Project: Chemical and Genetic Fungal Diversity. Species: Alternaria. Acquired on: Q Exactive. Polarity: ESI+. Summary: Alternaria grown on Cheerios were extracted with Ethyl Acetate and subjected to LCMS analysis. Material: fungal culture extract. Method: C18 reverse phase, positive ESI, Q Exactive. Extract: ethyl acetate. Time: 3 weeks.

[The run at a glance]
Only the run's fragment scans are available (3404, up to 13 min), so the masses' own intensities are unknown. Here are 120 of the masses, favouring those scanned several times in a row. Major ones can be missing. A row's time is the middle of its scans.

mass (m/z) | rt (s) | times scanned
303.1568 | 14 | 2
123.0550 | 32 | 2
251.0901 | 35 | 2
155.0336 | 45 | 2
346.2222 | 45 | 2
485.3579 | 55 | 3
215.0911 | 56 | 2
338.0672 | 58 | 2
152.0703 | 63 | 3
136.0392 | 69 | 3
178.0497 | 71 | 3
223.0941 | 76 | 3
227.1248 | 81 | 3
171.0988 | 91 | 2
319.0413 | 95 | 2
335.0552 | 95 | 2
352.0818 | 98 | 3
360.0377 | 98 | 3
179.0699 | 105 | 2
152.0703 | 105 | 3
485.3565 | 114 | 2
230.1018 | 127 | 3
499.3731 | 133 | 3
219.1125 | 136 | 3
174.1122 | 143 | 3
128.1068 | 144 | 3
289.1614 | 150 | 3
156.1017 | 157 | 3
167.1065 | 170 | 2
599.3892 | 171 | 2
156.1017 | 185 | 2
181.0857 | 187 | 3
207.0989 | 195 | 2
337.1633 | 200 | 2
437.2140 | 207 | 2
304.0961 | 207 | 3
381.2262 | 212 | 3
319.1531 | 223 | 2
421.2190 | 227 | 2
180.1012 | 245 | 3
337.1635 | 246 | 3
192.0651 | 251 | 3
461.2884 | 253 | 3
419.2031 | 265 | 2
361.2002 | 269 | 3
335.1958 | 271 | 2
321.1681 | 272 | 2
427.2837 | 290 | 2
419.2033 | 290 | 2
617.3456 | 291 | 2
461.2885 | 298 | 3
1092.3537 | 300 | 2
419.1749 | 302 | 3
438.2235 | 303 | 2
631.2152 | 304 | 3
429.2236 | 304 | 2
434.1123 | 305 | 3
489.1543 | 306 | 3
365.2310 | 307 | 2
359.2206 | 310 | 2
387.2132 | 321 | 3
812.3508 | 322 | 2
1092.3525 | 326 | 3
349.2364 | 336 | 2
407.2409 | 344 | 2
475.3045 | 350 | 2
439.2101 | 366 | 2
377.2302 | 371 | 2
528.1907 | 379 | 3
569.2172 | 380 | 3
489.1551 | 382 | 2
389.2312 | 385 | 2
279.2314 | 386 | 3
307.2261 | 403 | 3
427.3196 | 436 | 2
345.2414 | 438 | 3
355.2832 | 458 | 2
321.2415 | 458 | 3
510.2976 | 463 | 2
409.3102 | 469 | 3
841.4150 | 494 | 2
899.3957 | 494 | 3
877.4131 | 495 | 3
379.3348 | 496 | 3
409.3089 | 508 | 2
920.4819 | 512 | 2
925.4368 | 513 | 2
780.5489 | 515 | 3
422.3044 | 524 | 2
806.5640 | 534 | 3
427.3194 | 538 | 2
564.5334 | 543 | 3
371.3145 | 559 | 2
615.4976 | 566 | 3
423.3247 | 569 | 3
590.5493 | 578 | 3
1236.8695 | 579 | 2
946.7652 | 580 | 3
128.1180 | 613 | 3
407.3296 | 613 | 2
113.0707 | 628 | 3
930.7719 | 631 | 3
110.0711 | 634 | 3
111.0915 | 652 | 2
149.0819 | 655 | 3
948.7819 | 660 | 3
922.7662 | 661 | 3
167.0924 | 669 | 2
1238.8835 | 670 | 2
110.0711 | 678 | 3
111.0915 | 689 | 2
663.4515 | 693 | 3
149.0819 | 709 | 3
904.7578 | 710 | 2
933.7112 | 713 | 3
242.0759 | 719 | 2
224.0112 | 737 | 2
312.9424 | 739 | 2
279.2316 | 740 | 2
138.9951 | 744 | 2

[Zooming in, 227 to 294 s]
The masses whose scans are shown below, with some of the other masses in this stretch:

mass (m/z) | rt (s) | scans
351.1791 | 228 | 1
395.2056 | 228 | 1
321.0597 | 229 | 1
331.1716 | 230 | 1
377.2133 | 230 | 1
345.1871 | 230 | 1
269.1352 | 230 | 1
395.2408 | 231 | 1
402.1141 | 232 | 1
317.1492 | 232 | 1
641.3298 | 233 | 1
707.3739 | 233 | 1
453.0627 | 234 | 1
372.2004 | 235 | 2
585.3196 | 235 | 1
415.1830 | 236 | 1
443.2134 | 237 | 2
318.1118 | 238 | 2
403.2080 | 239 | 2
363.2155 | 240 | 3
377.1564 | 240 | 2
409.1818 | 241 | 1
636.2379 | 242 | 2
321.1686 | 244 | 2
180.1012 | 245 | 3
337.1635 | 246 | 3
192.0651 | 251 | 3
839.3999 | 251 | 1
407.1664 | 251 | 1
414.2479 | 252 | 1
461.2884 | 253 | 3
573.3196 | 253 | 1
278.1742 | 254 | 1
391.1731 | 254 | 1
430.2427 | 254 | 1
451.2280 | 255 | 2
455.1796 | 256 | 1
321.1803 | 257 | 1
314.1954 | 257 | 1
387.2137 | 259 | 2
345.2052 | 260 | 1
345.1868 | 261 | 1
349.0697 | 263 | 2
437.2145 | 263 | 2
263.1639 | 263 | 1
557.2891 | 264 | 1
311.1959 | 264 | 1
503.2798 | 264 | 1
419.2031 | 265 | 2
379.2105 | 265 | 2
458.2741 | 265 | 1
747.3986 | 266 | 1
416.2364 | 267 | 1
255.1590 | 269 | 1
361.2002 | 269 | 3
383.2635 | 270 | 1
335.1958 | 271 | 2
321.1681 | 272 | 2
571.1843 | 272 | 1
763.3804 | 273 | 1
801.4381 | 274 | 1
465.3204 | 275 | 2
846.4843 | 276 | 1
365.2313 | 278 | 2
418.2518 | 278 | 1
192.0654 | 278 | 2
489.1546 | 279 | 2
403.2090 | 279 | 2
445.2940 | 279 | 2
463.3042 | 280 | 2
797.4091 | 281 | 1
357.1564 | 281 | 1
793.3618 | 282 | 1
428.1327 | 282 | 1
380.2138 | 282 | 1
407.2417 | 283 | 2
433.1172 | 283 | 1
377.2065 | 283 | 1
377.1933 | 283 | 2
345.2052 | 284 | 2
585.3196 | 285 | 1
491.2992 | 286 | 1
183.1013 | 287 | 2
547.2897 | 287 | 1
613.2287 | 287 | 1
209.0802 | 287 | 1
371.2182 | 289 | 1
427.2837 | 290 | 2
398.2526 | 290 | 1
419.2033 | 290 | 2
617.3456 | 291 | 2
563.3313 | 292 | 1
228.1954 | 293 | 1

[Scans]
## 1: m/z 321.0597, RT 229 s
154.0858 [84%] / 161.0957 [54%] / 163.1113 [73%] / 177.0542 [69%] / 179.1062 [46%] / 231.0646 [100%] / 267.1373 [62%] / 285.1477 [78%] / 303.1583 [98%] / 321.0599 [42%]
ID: Tentatively alternarian acid, COc1cc(O)c(C(=O)O)c(-c2c(C)cc(C(=O)O)oc2=O)c1 or a related isomer (C15H12O8, [M+H]+). Much of the strong signal is not assigned to this ion.

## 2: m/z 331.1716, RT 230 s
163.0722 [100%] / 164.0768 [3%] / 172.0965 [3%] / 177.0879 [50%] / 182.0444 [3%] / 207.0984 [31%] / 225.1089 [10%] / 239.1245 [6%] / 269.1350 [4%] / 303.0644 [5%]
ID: Ion formula probably C12H23N6O5+.
Assigned peaks:
- m/z 269.1350 C10H17N6O3+ (loss of C2H6O2)
- m/z 239.1245 C9H15N6O2+ (loss of C3H8O3)
- m/z 225.1089 C8H13N6O2+ (loss of C4H10O3)
- m/z 177.0879 C7H9N6+
- m/z 163.0722 C6H7N6+
Structure candidates, most likely first:
- COCN(COC)c1nc(NC=O)nc(N(COC)COC)n1 as [M+H]+ (0.08)
- COCN(CO)c1nc(N(CO)COC)nc(N(CO)COC)n1 as [M+H-H2O]+ (0.06)
- COCN(CO)c1nc(N(CO)CO)nc(N(COC)COC)n1 as [M+H-H2O]+ (0.03)
- not listed (0.83)

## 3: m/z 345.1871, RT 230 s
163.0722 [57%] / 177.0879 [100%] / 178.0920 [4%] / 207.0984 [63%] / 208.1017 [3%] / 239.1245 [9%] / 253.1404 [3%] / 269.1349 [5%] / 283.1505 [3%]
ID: Ion formula probably C15H30NaO7+. Another ion of the same compound would help confirm this.
Assigned peaks:
- m/z 269.1349 C12H22NaO5+ (loss of C3H8O2)
- m/z 239.1245 C11H20NaO4+ (loss of C4H10O3)

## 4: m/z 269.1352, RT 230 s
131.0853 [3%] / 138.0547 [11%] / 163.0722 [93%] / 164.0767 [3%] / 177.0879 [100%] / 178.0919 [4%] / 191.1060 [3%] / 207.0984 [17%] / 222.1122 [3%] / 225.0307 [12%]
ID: Ion formula probably C12H22NaO5+. Another ion of the same compound would help confirm this.
Assigned peaks:
- m/z 207.0984 C10H16NaO3+ (loss of C2H6O2)
- m/z 177.0879 C9H14NaO2+ (loss of C3H8O3)
- m/z 163.0722 C8H12NaO2+ (loss of C4H10O3)

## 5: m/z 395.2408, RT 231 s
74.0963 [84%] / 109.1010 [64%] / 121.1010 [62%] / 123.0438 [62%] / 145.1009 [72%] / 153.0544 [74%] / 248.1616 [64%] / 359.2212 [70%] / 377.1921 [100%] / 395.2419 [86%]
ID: C22H35O6+; most likely C22H34O6 as [M+H]+. No structure assigned. Likely class: Prenol lipids.
Assigned peaks:
- m/z 395.2419 precursor
- m/z 359.2212 C22H31O4+ (loss of 2 H2O)
- m/z 153.0544 C8H9O3+
- m/z 145.1009 C11H13+
- m/z 123.0438 C7H7O2+
- m/z 121.1010 C9H13+
- m/z 109.1010 C8H13+
Structure candidates for C22H34O6 [M+H]+, most likely first:
- Guignardone W, COC1CC(O)C2=C(CC3C(C(C)=CCC(O)C(C)(C)O)CCC3(C)O2)C1=O (0.35)
- not listed (0.65)

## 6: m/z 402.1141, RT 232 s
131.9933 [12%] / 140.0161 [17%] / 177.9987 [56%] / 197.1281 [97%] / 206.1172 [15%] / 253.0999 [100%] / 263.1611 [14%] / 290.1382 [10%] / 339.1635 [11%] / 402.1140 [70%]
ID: Candidate ion formulas, none certain: C16H24N3O5S2+, score 0.58. The first would be C16H23N3O5S2 as [M+H]+. If C16H24N3O5S2+: assigned ions: 290.1382 C16H20NO4+, 253.0999 C12H17N2O2S+, 206.1172 C12H16NO2+, 197.1281 C10H17N2O2+, 177.9987 C5H8NO2S2+, 140.0161 C6H6NOS+. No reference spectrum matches.

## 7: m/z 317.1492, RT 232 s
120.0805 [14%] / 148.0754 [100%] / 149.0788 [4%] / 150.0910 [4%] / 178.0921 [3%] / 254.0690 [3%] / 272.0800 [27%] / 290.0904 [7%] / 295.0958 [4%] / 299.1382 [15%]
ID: Ion formula probably C17H21N2O4+.
Assigned peaks:
- m/z 299.1382 C17H19N2O3+ (loss of H2O)
- m/z 148.0754 C9H10NO+ (loss of C8H11NO3)
- m/z 120.0805 C8H10N+ (loss of C9H11NO4)

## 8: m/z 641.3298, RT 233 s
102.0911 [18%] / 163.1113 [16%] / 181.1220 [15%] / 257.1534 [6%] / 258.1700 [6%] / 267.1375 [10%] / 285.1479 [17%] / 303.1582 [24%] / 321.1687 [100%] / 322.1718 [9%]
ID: Ion formula probably C36H49O10+.
Assigned peaks:
- m/z 321.1687 C18H25O5+
- m/z 303.1582 C18H23O4+
- m/z 285.1479 C18H21O3+
- m/z 267.1375 C18H19O2+
- m/z 257.1534 C17H21O2+
- m/z 181.1220 C11H17O2+
- m/z 163.1113 C11H15O+

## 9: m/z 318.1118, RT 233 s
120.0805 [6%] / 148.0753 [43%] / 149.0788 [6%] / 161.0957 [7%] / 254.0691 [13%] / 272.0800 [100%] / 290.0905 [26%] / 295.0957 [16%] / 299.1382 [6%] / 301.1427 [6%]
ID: By mass alone: 120.0805 C8H10N+. Formula: undetermined. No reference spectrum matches.

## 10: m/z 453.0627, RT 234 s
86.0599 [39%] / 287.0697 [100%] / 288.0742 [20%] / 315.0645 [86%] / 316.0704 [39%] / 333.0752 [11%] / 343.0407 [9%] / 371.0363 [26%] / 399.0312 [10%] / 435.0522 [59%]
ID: C23H17O8S+; most likely C23H16O8S as [M+H]+. No structure assigned.
Assigned peaks:
- m/z 435.0522 C23H15O7S+ (loss of H2O)
- m/z 343.0407 C21H11O3S+ (loss of C2H6O5)
- m/z 333.0752 C20H13O5+ (loss of C3H4O3S)
- m/z 315.0645 C20H11O4+ (loss of C3H6O4S)
- m/z 287.0697 C19H11O3+ (loss of C4H6O5S)

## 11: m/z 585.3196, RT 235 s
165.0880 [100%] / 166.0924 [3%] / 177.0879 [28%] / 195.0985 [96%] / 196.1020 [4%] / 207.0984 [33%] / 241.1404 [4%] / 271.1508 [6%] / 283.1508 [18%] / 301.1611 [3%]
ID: Formula: undetermined. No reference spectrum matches.

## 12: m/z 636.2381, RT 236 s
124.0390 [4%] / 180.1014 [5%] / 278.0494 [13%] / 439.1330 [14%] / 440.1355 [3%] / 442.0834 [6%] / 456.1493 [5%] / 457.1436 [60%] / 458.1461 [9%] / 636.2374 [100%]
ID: By mass alone: 124.0390 C6H6NO2+. Candidate ion formulas, none certain: C29H38N3O13+, score 0.29. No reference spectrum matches.

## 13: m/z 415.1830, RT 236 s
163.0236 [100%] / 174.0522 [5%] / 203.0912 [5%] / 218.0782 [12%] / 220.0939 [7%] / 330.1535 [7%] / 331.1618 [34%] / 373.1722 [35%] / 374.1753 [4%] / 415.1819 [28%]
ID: Ion formula probably C20H28N2NaO6+. Another ion of the same compound would help confirm this.
Assigned peaks:
- m/z 415.1819 precursor
- m/z 373.1722 C18H26N2NaO5+ (loss of C2H2O)
- m/z 331.1618 C16H24N2NaO4+ (loss of C4H4O2)
- m/z 220.0939 C10H15NNaO3+ (loss of C10H13NO3)
- m/z 218.0782 C10H13NNaO3+ (loss of C10H15NO3)
- m/z 203.0912 C9H15O5+
- m/z 174.0522 C8H9NNaO2+
- m/z 163.0236 C5H7O6+

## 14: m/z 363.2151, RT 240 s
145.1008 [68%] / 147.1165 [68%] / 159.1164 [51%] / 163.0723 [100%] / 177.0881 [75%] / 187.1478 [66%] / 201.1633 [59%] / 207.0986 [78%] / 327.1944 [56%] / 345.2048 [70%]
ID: C21H31O5+; most likely C21H30O5 as [M+H]+. No structure assigned.
Assigned peaks:
- m/z 345.2048 C21H29O4+ (loss of H2O)
- m/z 327.1944 C21H27O3+ (loss of 2 H2O)
- m/z 201.1633 C15H21+ (loss of C6H10O5)
- m/z 187.1478 C14H19+ (loss of C7H12O5)
- m/z 159.1164 C12H15+
- m/z 147.1165 C11H15+
- m/z 145.1008 C11H13+

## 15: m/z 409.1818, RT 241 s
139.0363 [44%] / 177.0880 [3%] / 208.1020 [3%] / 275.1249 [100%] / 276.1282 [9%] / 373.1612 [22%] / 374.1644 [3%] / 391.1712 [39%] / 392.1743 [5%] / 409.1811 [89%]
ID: C19H30NaO8+; most likely C19H30O8 as [M+Na]+. No structure assigned.
Assigned peaks:
- m/z 409.1811 precursor
- m/z 391.1712 C19H28NaO7+ (loss of H2O)
- m/z 275.1249 C14H20NaO4+ (loss of C5H10O4)
- m/z 139.0363 C5H8NaO3+

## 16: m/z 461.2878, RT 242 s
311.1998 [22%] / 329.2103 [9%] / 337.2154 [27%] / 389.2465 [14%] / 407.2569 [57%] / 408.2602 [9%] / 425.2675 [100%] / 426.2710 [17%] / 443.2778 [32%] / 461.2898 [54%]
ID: C27H41O6+; most likely C27H40O6 as [M+H]+. No structure assigned.
Assigned peaks:
- m/z 461.2898 precursor
- m/z 443.2778 C27H39O5+ (loss of H2O)
- m/z 425.2675 C27H37O4+ (loss of 2 H2O)
- m/z 407.2569 C27H35O3+ (loss of 3 H2O)
- m/z 389.2465 C27H33O2+
- m/z 329.2103 C21H29O3+ (loss of C6H12O3)
- m/z 311.1998 C21H27O2+ (loss of C6H14O4)

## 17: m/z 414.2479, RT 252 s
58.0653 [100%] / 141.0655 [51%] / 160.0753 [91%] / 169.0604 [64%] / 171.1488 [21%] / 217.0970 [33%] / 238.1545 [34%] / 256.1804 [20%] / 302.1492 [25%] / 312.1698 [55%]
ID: Composition C21H36NO7+; not identified further. A better scan would help confirm this.

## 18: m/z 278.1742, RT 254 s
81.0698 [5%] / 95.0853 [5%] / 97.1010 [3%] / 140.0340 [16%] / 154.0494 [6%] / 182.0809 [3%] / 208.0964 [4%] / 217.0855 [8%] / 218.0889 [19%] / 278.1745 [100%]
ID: C16H24NO3+; most likely C16H23NO3 as [M+H]+. No structure assigned.
Assigned peaks:
- m/z 278.1745 precursor
- m/z 208.0964 C11H14NO3+ (loss of C5H10)
- m/z 182.0809 C9H12NO3+ (loss of C7H12)
- m/z 154.0494 C7H8NO3+ (loss of C9H16)
- m/z 140.0340 C6H6NO3+ (loss of C10H18)
- m/z 97.1010 C7H13+ (loss of C9H11NO3)
- m/z 95.0853 C7H11+ (loss of C9H13NO3)
- m/z 81.0698 C6H9+ (loss of C10H15NO3)
Structure candidates for C16H23NO3 [M+H]+, most likely first:
- Cordypyridone B, C=CC1(C)CC(C)CC(C)C1c1c(O)ccn(O)c1=O (0.10)
- CC1CC(C)C2c3c(ccn(O)c3=O)OC(C)C2(C)C1 (0.07)
- C=CCC1CC(C)CC(C)C1c1c(O)ccn(O)c1=O (0.03)
- not listed (0.80)

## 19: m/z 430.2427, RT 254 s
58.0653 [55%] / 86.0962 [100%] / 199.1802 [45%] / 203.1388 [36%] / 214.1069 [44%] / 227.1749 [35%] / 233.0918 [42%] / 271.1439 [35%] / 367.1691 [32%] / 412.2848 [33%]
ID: Ion formula probably C21H36NO8+. A better scan would help confirm this.

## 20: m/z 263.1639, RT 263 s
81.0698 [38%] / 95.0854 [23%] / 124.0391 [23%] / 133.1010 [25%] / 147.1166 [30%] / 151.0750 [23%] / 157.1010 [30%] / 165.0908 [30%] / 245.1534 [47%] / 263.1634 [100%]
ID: Composition C16H23O3+; not identified further.
Assigned peaks:
- m/z 263.1634 precursor
- m/z 245.1534 C16H21O2+ (loss of H2O)
- m/z 165.0908 C10H13O2+ (loss of C6H10O)
- m/z 157.1010 C12H13+ (loss of C4H10O3)
- m/z 151.0750 C9H11O2+ (loss of C7H12O)
- m/z 147.1166 C11H15+ (loss of C5H8O3)
- m/z 133.1010 C10H13+ (loss of C6H10O3)
- m/z 95.0854 C7H11+ (loss of C9H12O3)
- m/z 81.0698 C6H9+ (loss of C10H14O3)

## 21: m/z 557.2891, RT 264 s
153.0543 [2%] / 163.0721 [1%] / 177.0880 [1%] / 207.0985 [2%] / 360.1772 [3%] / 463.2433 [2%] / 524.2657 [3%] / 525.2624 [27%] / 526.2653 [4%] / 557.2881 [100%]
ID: Losses from the precursor: CH4O to 525.2624. By mass alone: 153.0543 C8H9O3+. Formula: undetermined. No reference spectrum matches.

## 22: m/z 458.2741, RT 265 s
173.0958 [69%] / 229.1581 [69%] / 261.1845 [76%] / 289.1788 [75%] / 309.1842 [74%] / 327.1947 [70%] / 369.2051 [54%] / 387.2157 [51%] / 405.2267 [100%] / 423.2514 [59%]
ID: C23H40NO8+; most likely C23H36O8 as [M+NH4]+. No structure assigned.
Assigned peaks:
- m/z 405.2267 C23H33O6+ (loss of 2 H2O + NH3)
- m/z 387.2157 C23H31O5+
- m/z 369.2051 C23H29O4+
- m/z 327.1947 C21H27O3+
- m/z 309.1842 C21H25O2+
- m/z 261.1845 C17H25O2+ (loss of C6H15NO6)
- m/z 229.1581 C16H21O+
- m/z 173.0958 C12H13O+

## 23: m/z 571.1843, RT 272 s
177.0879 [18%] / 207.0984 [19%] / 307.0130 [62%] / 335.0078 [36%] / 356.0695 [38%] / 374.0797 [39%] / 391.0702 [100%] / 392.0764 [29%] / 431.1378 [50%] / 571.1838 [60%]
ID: C25H25F2N8O6+ fits the precursor's mass; [M+H]+ of C25H24F2N8O6. Structure not assigned.
Assigned peaks:
- m/z 571.1838 precursor
- m/z 356.0695 C15H8F2N7O2+
- m/z 177.0879 C7H9N6+

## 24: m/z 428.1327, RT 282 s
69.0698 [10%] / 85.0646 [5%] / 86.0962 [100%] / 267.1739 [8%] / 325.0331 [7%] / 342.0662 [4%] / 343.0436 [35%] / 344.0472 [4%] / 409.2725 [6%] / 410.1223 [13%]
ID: Ion formula probably C22H22NO8+. A better scan would help confirm this.
Assigned peaks:
- m/z 410.1223 C22H20NO7+ (loss of H2O)
- m/z 343.0436 C17H11O8+ (loss of C5H11N)
- m/z 325.0331 C17H9O7+ (loss of C5H13NO)
- m/z 86.0962 C5H12N+
- m/z 85.0646 C5H9O+
- m/z 69.0698 C5H9+

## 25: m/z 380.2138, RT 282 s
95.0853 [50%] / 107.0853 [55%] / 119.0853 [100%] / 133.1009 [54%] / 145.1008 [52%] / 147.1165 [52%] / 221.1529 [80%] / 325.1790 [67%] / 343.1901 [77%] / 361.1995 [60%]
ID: Composition C21H31O6+; not identified further. What was isolated is the M+1 isotope of that ion.

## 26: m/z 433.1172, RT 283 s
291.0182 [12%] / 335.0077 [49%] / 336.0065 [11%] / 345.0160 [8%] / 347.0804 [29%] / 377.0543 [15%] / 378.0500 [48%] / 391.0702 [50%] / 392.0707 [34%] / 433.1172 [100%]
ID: Losses from the precursor: C3H6 to 391.0702, C4H8 to 377.0543. Formula: undetermined. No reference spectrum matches.

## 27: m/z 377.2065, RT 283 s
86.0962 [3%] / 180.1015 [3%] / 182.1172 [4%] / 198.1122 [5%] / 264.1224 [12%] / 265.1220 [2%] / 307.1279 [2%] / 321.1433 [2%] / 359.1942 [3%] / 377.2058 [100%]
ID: Level 4: C20H28N2O5 | [M+H]+.
Assigned peaks:
- m/z 377.2058 precursor
- m/z 321.1433 C16H21N2O5+ (loss of C4H8)
- m/z 307.1279 C15H19N2O5+ (loss of C5H10)
- m/z 265.1220 C18H17O2+
- m/z 264.1224 C14H18NO4+ (loss of C6H11NO)
- m/z 198.1122 C10H16NO3+ (loss of C10H13NO2)
- m/z 182.1172 C10H16NO2+ (loss of C10H13NO3)
- m/z 180.1015 C10H14NO2+ (loss of C10H15NO3)
- m/z 86.0962 C5H12N+

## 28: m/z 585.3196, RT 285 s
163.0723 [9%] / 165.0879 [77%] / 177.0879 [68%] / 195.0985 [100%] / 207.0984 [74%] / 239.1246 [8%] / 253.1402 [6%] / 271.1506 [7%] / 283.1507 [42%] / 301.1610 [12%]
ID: Formula: undetermined. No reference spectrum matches.

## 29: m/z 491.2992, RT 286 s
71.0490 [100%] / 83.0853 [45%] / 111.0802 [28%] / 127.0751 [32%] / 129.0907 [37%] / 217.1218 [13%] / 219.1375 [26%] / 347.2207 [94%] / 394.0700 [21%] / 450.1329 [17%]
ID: Ion formula probably C28H43O7+.
Assigned peaks:
- m/z 347.2207 C21H31O4+ (loss of C7H12O3)
- m/z 219.1375 C14H19O2+
- m/z 217.1218 C14H17O2+
- m/z 129.0907 C7H13O2+
- m/z 127.0751 C7H11O2+
- m/z 111.0802 C7H11O+
- m/z 83.0853 C6H11+
- m/z 71.0490 C4H7O+

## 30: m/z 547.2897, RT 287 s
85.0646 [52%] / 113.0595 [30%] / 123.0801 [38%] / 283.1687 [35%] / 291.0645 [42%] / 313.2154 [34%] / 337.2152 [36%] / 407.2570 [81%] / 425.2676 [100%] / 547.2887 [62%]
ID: Ion formula probably C30H43O9+.
Assigned peaks:
- m/z 547.2887 precursor
- m/z 425.2676 C27H37O4+ (loss of C3H6O5)
- m/z 407.2570 C27H35O3+ (loss of C3H8O6)
- m/z 337.2152 C23H29O2+
- m/z 313.2154 C21H29O2+
- m/z 291.0645 C18H11O4+
- m/z 283.1687 C19H23O2+
- m/z 123.0801 C8H11O+
- m/z 113.0595 C6H9O2+
- m/z 85.0646 C5H9O+

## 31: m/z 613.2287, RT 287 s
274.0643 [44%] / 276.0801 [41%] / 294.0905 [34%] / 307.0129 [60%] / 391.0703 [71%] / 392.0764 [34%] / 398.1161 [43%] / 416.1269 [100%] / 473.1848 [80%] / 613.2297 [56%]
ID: Formula: undetermined. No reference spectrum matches.

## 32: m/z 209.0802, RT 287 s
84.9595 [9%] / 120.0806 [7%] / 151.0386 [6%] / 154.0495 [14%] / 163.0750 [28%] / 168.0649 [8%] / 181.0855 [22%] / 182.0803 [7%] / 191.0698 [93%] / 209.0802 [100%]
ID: C11H13O4+; most likely C11H12O4 as [M+H]+. No structure assigned.
Assigned peaks:
- m/z 209.0802 precursor
- m/z 191.0698 C11H11O3+ (loss of H2O)
- m/z 181.0855 C10H13O3+ (loss of CO)
- m/z 163.0750 C10H11O2+ (loss of CH2O2)
- m/z 151.0386 C8H7O3+ (loss of C3H6O)
Structure candidates for C11H12O4 [M+H]+, most likely first:
- 6-Methoxymellein, COc1cc(O)c2c(c1)CC(C)OC2=O (0.06)
- Monaschromone, Cc1c(O)cc2c(c1O)C(=O)OC(C)C2 (0.04)
- 2,4-dihydroxy-3-methyl-6-(2-oxopropyl)benzaldehyde, CC(=O)Cc1cc(O)c(C)c(O)c1C=O (0.03)
- not listed (0.87)

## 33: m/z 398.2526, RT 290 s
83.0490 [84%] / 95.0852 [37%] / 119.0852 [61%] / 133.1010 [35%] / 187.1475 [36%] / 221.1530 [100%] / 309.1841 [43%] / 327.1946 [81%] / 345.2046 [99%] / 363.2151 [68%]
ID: C21H36NO6+; most likely C21H32O6 as [M+NH4]+. No structure assigned.
Assigned peaks:
- m/z 363.2151 C21H31O5+ (loss of H2O + NH3)
- m/z 345.2046 C21H29O4+ (loss of 2 H2O + NH3)
- m/z 327.1946 C21H27O3+
- m/z 309.1841 C21H25O2+
- m/z 221.1530 C14H21O2+ (loss of C7H15NO4)
- m/z 187.1475 C14H19+
- m/z 133.1010 C10H13+
- m/z 119.0852 C9H11+
- m/z 95.0852 C7H11+
- m/z 83.0490 C5H7O+

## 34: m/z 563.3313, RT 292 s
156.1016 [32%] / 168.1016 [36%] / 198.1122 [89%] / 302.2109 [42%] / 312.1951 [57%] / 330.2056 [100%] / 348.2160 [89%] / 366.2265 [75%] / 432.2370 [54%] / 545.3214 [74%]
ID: C30H47N2O8+; most likely C30H46N2O8 as [M+H]+. No structure assigned.
Assigned peaks:
- m/z 545.3214 C30H45N2O7+ (loss of H2O)
- m/z 432.2370 C24H34NO6+ (loss of C6H13NO2)
- m/z 366.2265 C20H32NO5+ (loss of C10H15NO3)
- m/z 348.2160 C20H30NO4+
- m/z 330.2056 C20H28NO3+
- m/z 312.1951 C20H26NO2+
- m/z 302.2109 C19H28NO2+
- m/z 198.1122 C10H16NO3+
- m/z 168.1016 C9H14NO2+
- m/z 156.1016 C8H14NO2+

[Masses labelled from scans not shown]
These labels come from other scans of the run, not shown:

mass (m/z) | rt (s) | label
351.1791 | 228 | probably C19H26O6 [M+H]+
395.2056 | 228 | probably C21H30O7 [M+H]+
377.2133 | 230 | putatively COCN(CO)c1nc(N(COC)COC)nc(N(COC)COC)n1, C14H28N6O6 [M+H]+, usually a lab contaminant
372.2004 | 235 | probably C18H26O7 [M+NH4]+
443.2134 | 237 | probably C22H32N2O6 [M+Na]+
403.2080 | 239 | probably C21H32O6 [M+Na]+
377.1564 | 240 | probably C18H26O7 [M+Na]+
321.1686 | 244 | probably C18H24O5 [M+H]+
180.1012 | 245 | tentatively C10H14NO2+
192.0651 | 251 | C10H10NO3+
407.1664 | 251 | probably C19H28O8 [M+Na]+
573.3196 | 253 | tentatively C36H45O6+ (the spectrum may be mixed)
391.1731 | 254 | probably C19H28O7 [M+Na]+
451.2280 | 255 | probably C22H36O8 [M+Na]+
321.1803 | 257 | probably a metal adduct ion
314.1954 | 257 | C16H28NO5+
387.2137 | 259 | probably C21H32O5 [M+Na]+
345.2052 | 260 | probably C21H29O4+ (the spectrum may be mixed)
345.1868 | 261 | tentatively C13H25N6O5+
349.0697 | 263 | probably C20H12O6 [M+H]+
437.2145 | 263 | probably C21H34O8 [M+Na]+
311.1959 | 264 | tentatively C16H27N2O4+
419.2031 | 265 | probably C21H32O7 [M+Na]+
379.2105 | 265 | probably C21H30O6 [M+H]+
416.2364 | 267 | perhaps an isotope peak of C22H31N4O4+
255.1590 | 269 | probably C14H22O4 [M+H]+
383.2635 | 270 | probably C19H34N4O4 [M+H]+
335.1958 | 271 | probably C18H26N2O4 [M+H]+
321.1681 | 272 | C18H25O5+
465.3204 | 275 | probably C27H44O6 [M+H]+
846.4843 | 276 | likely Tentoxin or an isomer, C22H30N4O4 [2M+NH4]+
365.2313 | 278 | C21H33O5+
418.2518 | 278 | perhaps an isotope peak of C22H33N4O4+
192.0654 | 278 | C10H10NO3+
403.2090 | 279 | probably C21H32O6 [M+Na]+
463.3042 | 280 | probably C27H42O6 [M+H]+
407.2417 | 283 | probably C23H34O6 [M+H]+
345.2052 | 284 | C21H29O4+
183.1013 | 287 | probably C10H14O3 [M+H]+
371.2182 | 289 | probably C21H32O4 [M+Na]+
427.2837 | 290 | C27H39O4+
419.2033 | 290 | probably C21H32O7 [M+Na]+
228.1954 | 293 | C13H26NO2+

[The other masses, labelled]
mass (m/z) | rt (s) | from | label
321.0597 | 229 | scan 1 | tentatively alternarian acid or an isomer, C15H12O8 [M+H]+ (the spectrum may be mixed)
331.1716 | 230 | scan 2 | tentatively C12H23N6O5+
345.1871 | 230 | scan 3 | tentatively C15H30NaO7+
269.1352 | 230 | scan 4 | tentatively C12H22NaO5+
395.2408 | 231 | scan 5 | probably C22H34O6 [M+H]+
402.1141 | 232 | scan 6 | unlabelled
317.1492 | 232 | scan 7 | tentatively C17H21N2O4+
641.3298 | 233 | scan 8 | tentatively C36H49O10+
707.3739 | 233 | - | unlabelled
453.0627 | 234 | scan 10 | probably C23H16O8S [M+H]+
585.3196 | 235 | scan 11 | unlabelled
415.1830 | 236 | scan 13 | tentatively C20H28N2NaO6+
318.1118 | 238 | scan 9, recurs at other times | unlabelled (perhaps background, or a peak's tail)
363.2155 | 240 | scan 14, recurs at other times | probably C21H30O5 [M+H]+ (perhaps background, or a peak's tail)
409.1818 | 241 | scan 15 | probably C19H30O8 [M+Na]+
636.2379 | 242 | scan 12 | unlabelled
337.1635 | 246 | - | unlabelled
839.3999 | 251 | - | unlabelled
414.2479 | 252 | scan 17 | probably C21H36NO7+
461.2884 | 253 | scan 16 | probably C27H40O6 [M+H]+
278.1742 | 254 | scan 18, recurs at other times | probably C16H23NO3 [M+H]+ (perhaps background, or a peak's tail)
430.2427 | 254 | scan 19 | tentatively C21H36NO8+
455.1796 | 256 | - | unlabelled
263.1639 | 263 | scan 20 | C16H23O3+
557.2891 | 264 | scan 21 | unlabelled
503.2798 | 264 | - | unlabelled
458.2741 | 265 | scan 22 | probably C23H36O8 [M+NH4]+
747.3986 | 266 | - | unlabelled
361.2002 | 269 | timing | probably [M+H-H2O]+ of the molecule that gives 379.2105 (C21H30O6)
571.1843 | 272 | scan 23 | probably C25H24F2N8O6 [M+H]+
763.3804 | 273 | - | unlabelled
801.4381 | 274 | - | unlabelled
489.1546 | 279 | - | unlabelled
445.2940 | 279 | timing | probably [M+H-H2O]+ of the molecule that gives 463.3042 (C27H42O6)
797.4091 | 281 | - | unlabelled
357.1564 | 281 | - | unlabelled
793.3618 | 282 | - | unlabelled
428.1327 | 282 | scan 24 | tentatively C22H22NO8+
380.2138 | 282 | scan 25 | perhaps an isotope peak of C21H31O6+
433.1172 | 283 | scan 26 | unlabelled
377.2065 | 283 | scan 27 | probably C20H28N2O5 [M+H]+
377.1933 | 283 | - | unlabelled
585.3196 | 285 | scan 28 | unlabelled
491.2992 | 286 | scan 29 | tentatively C28H43O7+
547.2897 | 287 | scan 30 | tentatively C30H43O9+
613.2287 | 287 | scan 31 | unlabelled
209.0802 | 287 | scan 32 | probably C11H12O4 [M+H]+
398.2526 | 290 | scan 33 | probably C21H32O6 [M+NH4]+
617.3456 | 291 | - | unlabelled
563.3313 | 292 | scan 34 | probably C30H46N2O8 [M+H]+

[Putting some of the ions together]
- At 265 s, 2 masses probably come from one molecule, C21H30O6: 379.2105 [M+H]+ and 361.2002 [M+H-H2O]+.
- At 280 s, 2 masses probably come from one molecule, C27H42O6: 463.3042 [M+H]+ and 445.2940 [M+H-H2O]+.